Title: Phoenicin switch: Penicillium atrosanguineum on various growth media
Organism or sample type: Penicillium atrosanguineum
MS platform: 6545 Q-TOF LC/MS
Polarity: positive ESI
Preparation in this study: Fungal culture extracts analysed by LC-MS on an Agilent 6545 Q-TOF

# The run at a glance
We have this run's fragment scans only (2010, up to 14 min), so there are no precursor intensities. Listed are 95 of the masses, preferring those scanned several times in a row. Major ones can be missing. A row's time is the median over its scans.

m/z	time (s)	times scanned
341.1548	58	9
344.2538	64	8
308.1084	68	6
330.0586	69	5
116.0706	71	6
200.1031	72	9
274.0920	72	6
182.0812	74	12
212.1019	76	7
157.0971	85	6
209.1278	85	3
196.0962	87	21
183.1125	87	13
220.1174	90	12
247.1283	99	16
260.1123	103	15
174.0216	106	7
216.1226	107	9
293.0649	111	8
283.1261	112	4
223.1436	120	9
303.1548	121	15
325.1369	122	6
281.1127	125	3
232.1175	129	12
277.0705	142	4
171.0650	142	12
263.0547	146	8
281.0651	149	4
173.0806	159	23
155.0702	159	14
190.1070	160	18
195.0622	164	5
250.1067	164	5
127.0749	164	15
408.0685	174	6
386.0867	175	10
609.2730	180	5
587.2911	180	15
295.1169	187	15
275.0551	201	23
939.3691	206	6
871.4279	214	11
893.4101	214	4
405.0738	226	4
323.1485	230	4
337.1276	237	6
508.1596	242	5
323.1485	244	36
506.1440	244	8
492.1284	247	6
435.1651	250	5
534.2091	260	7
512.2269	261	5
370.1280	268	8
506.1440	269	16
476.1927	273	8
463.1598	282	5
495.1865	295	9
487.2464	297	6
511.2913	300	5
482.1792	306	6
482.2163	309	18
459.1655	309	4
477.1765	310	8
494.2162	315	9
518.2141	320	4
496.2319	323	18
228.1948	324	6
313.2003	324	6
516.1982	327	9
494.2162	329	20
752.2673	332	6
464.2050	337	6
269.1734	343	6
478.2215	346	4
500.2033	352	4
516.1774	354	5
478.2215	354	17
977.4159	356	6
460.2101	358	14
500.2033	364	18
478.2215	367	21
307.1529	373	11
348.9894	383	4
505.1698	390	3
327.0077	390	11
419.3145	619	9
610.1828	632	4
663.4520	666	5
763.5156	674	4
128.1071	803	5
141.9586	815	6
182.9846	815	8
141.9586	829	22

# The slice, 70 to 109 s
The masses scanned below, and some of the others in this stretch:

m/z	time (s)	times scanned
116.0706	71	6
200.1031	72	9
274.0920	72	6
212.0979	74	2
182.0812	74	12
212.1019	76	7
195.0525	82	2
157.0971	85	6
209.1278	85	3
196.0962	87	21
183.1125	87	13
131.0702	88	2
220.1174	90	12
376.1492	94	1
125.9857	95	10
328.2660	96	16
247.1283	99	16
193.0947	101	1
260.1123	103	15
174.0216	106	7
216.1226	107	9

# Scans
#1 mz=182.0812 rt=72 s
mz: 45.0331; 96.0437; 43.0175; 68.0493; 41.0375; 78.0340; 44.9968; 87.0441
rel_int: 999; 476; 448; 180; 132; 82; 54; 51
Ion formula probably C9H12NO3+. Estimated probability 0.60.
Structure candidates for C9H12NO3 [M]+, most likely first: O=C(O)CCC[n+]1cccc(O)c1 (in silico): 18%; something else: 82%
Assigned peaks: 41.0375: C3H5+; 43.0175: C2H3O+; 44.9968: CHO2+; 45.0331: C2H5O+; 68.0493: C4H6N+; 78.0340: C5H4N+; 87.0441: C4H7O2+ loss of C5H5NO; 96.0437: C5H6NO+ loss of C4H6O2

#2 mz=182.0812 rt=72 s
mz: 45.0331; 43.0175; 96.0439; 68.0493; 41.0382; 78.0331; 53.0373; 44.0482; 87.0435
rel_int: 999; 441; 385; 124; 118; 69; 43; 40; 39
Ion formula probably C9H12NO3+. Estimated probability 0.60.
Structure candidates for C9H12NO3 [M]+, most likely first: O=C(O)CCC[n+]1cccc(O)c1 (in silico): 18%; something else: 82%
Assigned peaks: 41.0382: C3H5+; 43.0175: C2H3O+; 45.0331: C2H5O+; 68.0493: C4H6N+; 78.0331: C5H4N+; 96.0439: C5H6NO+ loss of C4H6O2

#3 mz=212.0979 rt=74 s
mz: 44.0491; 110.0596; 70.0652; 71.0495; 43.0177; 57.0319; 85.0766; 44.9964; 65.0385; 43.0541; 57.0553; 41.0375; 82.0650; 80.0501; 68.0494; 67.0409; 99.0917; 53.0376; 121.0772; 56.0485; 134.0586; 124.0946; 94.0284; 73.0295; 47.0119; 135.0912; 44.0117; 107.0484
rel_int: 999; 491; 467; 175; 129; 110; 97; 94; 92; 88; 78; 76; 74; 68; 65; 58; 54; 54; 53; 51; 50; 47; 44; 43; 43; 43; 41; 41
Fragments with one fitting formula: 99.0917 C5H11N2+, 85.0766 C4H9N2+, 56.0485 C3H6N+, 41.0375 C3H5+. No formula scored well. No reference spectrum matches.

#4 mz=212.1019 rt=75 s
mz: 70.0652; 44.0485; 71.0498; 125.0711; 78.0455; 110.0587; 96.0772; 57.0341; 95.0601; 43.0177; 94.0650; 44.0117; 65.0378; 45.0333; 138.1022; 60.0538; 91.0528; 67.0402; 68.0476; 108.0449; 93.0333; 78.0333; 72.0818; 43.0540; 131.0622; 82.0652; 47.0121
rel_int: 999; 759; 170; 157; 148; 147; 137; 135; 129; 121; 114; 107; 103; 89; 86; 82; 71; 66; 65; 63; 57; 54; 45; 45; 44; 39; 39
Ion formula probably C9H14N3O3+. Estimated probability 0.67.
Assigned peaks: 43.0177: C2H3O+; 43.0540: C3H7+; 44.0485: C2H6N+; 45.0333: C2H5O+; 57.0341: C3H5O+; 65.0378: C5H5+; 70.0652: C4H8N+; 71.0498: C4H7O+; 78.0333: C5H4N+; 78.0455: C6H6+•; 93.0333: C6H5O+; 94.0650: C6H8N+; 95.0601: C5H7N2+; 108.0449: C6H6NO+; 125.0711: C6H9N2O+ loss of C3H5NO2; 138.1022: C7H12N3+ loss of C2H2O3

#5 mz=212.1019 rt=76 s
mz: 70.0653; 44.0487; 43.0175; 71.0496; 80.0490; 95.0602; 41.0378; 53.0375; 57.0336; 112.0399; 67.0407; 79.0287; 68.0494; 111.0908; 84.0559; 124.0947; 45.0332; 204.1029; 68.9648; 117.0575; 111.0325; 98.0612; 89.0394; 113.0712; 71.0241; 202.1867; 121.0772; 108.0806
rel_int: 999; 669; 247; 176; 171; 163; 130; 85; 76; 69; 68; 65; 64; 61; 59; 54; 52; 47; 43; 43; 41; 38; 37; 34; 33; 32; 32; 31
Ion formula probably C9H14N3O3+. Estimated probability 0.67.
Assigned peaks: 41.0378: C3H5+; 43.0175: C2H3O+; 44.0487: C2H6N+; 45.0332: C2H5O+; 53.0375: C4H5+; 57.0336: C3H5O+; 68.0494: C4H6N+; 70.0653: C4H8N+; 71.0496: C4H7O+; 79.0287: C4H3N2+; 80.0490: C5H6N+; 84.0559: C3H6N3+; 95.0602: C5H7N2+; 111.0908: C6H11N2+; 112.0399: C5H6NO2+

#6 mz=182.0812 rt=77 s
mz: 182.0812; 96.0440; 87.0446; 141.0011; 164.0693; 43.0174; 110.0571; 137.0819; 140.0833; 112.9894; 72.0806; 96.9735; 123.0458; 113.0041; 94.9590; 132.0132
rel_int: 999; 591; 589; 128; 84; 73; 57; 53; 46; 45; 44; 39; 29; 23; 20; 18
Ion C9H12NO3+, likely [M]+ of C9H12NO3; structure open. Estimated probability 0.81.
Structure candidates for C9H12NO3 [M]+, most likely first: O=C(O)CCC[n+]1cccc(O)c1 (in silico): 20%; something else: 80%
Assigned peaks: 43.0174: C2H3O+; 87.0446: C4H7O2+ loss of C5H5NO; 96.0440: C5H6NO+ loss of C4H6O2; 164.0693: C9H10NO2+ loss of H2O; 182.0812: precursor

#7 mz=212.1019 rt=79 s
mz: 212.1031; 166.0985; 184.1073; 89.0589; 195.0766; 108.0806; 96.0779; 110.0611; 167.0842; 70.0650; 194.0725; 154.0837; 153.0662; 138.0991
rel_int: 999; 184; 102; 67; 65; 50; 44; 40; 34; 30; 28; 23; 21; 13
The ion is C9H14N3O3+.

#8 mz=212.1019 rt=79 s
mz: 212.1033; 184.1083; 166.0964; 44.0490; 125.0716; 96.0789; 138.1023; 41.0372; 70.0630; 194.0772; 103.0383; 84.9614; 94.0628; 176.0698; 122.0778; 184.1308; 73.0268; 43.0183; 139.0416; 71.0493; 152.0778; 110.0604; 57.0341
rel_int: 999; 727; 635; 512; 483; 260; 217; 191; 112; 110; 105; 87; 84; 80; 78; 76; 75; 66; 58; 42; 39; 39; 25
Ion C9H14N3O3+, likely [M+H]+ of C9H13N3O3; structure open. Estimated probability 0.88.
Assigned peaks: 43.0183: C2H3O+; 44.0490: C2H6N+; 71.0493: C4H7O+; 103.0383: C4H7O3+; 110.0604: C6H8NO+; 125.0716: C6H9N2O+ loss of C3H5NO2; 138.1023: C7H12N3+ loss of C2H2O3; 166.0964: C8H12N3O+ loss of CH2O2; 184.1083: C8H14N3O2+ loss of CO; 212.1033: precursor

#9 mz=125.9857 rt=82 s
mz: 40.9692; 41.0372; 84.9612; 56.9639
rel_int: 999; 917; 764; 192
Likely inorganic or metal-containing ion. A better scan would help confirm this. Estimated probability 0.65.

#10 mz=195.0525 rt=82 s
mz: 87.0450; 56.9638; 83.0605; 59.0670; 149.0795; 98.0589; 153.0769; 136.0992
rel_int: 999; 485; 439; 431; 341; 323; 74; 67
Ion C7H12KN2O2+, likely [M+K]+ of C7H12N2O2; structure open. Another ion of the same compound would help confirm this. Estimated probability 0.86.
Assigned peaks: 83.0605: C4H7N2+; 87.0450: C4H7O2+; 98.0589: C5H8NO+ loss of C2H4KNO

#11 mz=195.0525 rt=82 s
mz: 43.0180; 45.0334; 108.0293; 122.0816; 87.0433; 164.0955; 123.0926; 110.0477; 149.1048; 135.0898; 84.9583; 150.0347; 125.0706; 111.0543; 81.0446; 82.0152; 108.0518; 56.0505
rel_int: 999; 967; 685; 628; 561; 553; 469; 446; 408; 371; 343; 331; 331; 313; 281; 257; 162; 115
Ion formula probably C7H12KN2O2+. Another ion of the same compound would help confirm this. Estimated probability 0.68.
Assigned peaks: 43.0180: C2H3O+; 45.0334: C2H5O+; 56.0505: C3H6N+; 81.0446: C4H5N2+; 82.0152: C3H2N2O+•; 87.0433: C4H7O2+; 110.0477: C5H6N2O+•; 111.0543: C5H7N2O+ loss of C2H5KO; 125.0706: C6H9N2O+ loss of CH3KO

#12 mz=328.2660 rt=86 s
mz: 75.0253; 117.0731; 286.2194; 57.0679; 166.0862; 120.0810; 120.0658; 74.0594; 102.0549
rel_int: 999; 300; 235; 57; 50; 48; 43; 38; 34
Neutral losses: C3H6 to 286.2194. Formula candidates: C19H38NOS+ 0.24. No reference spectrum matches.

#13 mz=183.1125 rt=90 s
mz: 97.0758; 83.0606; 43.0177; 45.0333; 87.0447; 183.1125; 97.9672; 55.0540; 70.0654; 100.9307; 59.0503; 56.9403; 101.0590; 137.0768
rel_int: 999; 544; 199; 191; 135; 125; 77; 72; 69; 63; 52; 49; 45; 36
Ion formula probably C9H15N2O2+. Estimated probability 0.83.
Assigned peaks: 43.0177: C2H3O+; 45.0333: C2H5O+; 55.0540: C4H7+; 70.0654: C4H8N+; 83.0606: C4H7N2+; 87.0447: C4H7O2+ loss of C5H8N2; 97.0758: C5H9N2+ loss of C4H6O2; 101.0590: C5H9O2+ loss of C4H6N2; 183.1125: precursor

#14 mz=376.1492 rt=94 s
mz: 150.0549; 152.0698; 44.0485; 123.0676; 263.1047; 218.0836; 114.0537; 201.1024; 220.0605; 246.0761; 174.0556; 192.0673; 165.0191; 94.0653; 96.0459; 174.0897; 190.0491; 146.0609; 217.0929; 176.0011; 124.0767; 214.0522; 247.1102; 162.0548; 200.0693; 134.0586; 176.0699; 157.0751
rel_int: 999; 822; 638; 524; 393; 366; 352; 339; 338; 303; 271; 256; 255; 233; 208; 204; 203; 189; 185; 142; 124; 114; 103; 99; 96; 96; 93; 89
Formula candidates: C18H22N3O6+ 0.60. The first would be C18H21N3O6 as [M+H]+. If C18H22N3O6+: fragment formulas: 246.0761 C13H12NO4+, 220.0605 C11H10NO4+, 201.1024 C12H13N2O+, 200.0693 C12H10NO2+, 190.0491 C10H8NO3+, 176.0699 C10H10NO2+, 174.0556 C10H8NO2+, 165.0191 C8H5O4+, 162.0548 C9H8NO2+, 157.0751 C10H9N2+, 152.0698 C8H10NO2+, 150.0549 C8H8NO2+, 146.0609 C9H8NO+, 114.0537 C5H8NO2+, 94.0653 C6H8N+, 44.0485 C2H6N+. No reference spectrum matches.

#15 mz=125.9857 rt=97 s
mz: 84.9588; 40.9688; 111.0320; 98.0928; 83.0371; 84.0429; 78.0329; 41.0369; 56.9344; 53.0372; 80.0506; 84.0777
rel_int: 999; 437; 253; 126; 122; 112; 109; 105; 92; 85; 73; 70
Likely inorganic or metal-containing ion. Estimated probability 0.80.

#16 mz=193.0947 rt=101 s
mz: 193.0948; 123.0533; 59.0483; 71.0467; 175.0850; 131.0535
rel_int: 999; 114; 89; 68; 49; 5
Ion C8H14N2NaO2+, likely [M+Na]+ of C8H14N2O2; structure open. Estimated probability 0.87. Class: Carboxylic acids and derivatives. Another ion of the same compound would help confirm this.
Assigned peaks: 59.0483: C3H7O+; 123.0533: C4H8N2NaO+ loss of C4H6O; 175.0850: C8H12N2NaO+ loss of H2O; 193.0948: precursor

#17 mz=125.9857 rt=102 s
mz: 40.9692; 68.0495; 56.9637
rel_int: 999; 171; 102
Likely inorganic or metal-containing ion. A better scan would help confirm this. Estimated probability 0.77.

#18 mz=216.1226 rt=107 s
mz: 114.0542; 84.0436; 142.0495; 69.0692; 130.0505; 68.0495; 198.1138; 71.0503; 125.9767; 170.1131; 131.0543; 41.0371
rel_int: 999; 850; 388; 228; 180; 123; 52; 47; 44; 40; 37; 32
[M+H]+ of C10H17NO4; best candidate, uncertain: CC(C)(O)CCN1C(=O)CCC1C(=O)O. Estimated probability 0.68. Class: Carboxylic acids and derivatives.
Structure candidates for C10H17NO4 [M+H]+, most likely first: CC(C)(O)CCN1C(=O)CCC1C(=O)O: 68%; COCC(C)CN1C(=O)CCC1C(=O)O: 3%; something else: 29%
Assigned peaks: 68.0495: C4H6N+; 69.0692: C5H9+; 84.0436: C4H6NO+; 114.0542: C5H8NO2+; 130.0505: C5H8NO3+ loss of C5H10O; 142.0495: C6H8NO3+ loss of C4H10O

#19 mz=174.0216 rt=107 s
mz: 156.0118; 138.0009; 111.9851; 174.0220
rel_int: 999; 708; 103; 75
Likely 2-(1-hydroxyethyl)-1,3-thiazole-4-carboxylic acid, CC(O)c1nc(C(=O)O)cs1 (C6H7NO3S, [M+H]+). Estimated probability 0.70. Class: Azoles.
Structure candidates for C6H7NO3S [M+H]+, most likely first: 2-(1-hydroxyethyl)-1,3-thiazole-4-carboxylic acid, CC(O)c1nc(C(=O)O)cs1: 70%; something else: 30%
Assigned peaks: 111.9851: C4H2NOS+ loss of C2H6O2; 138.0009: C6H4NOS+ loss of 2 H2O; 156.0118: C6H6NO2S+ loss of H2O; 174.0220: precursor

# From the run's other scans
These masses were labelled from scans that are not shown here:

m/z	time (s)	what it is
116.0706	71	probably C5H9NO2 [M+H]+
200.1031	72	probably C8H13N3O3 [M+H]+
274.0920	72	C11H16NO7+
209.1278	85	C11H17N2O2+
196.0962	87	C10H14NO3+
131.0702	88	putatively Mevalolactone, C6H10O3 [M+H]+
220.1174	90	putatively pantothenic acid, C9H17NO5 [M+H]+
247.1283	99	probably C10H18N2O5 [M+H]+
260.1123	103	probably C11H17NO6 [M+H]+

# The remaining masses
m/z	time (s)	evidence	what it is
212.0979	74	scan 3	unassigned
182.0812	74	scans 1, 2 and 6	probably C9H12NO3 [M]+
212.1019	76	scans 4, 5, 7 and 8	probably C9H13N3O3 [M+H]+
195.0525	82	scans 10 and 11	probably C7H12N2O2 [M+K]+
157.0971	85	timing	probably [M+H]+ of the molecule that gives 195.0525 (C7H12N2O2)
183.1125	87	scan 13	tentatively C9H15N2O2+
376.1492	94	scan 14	unassigned
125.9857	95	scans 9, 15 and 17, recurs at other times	probably an inorganic or metal-containing ion (perhaps background, or a peak's tail)
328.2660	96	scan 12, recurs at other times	unassigned (perhaps background, or a peak's tail)
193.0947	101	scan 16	probably C8H14N2O2 [M+Na]+
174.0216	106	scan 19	likely 2-(1-hydroxyethyl)-1,3-thiazole-4-carboxylic acid, C6H7NO3S [M+H]+
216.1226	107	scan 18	tentatively CC(C)(O)CCN1C(=O)CCC1C(=O)O, C10H17NO4 [M+H]+

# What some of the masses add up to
- At 82 s, 2 masses probably come from one molecule, C7H12N2O2: 195.0525 [M+K]+ and 157.0971 [M+H]+.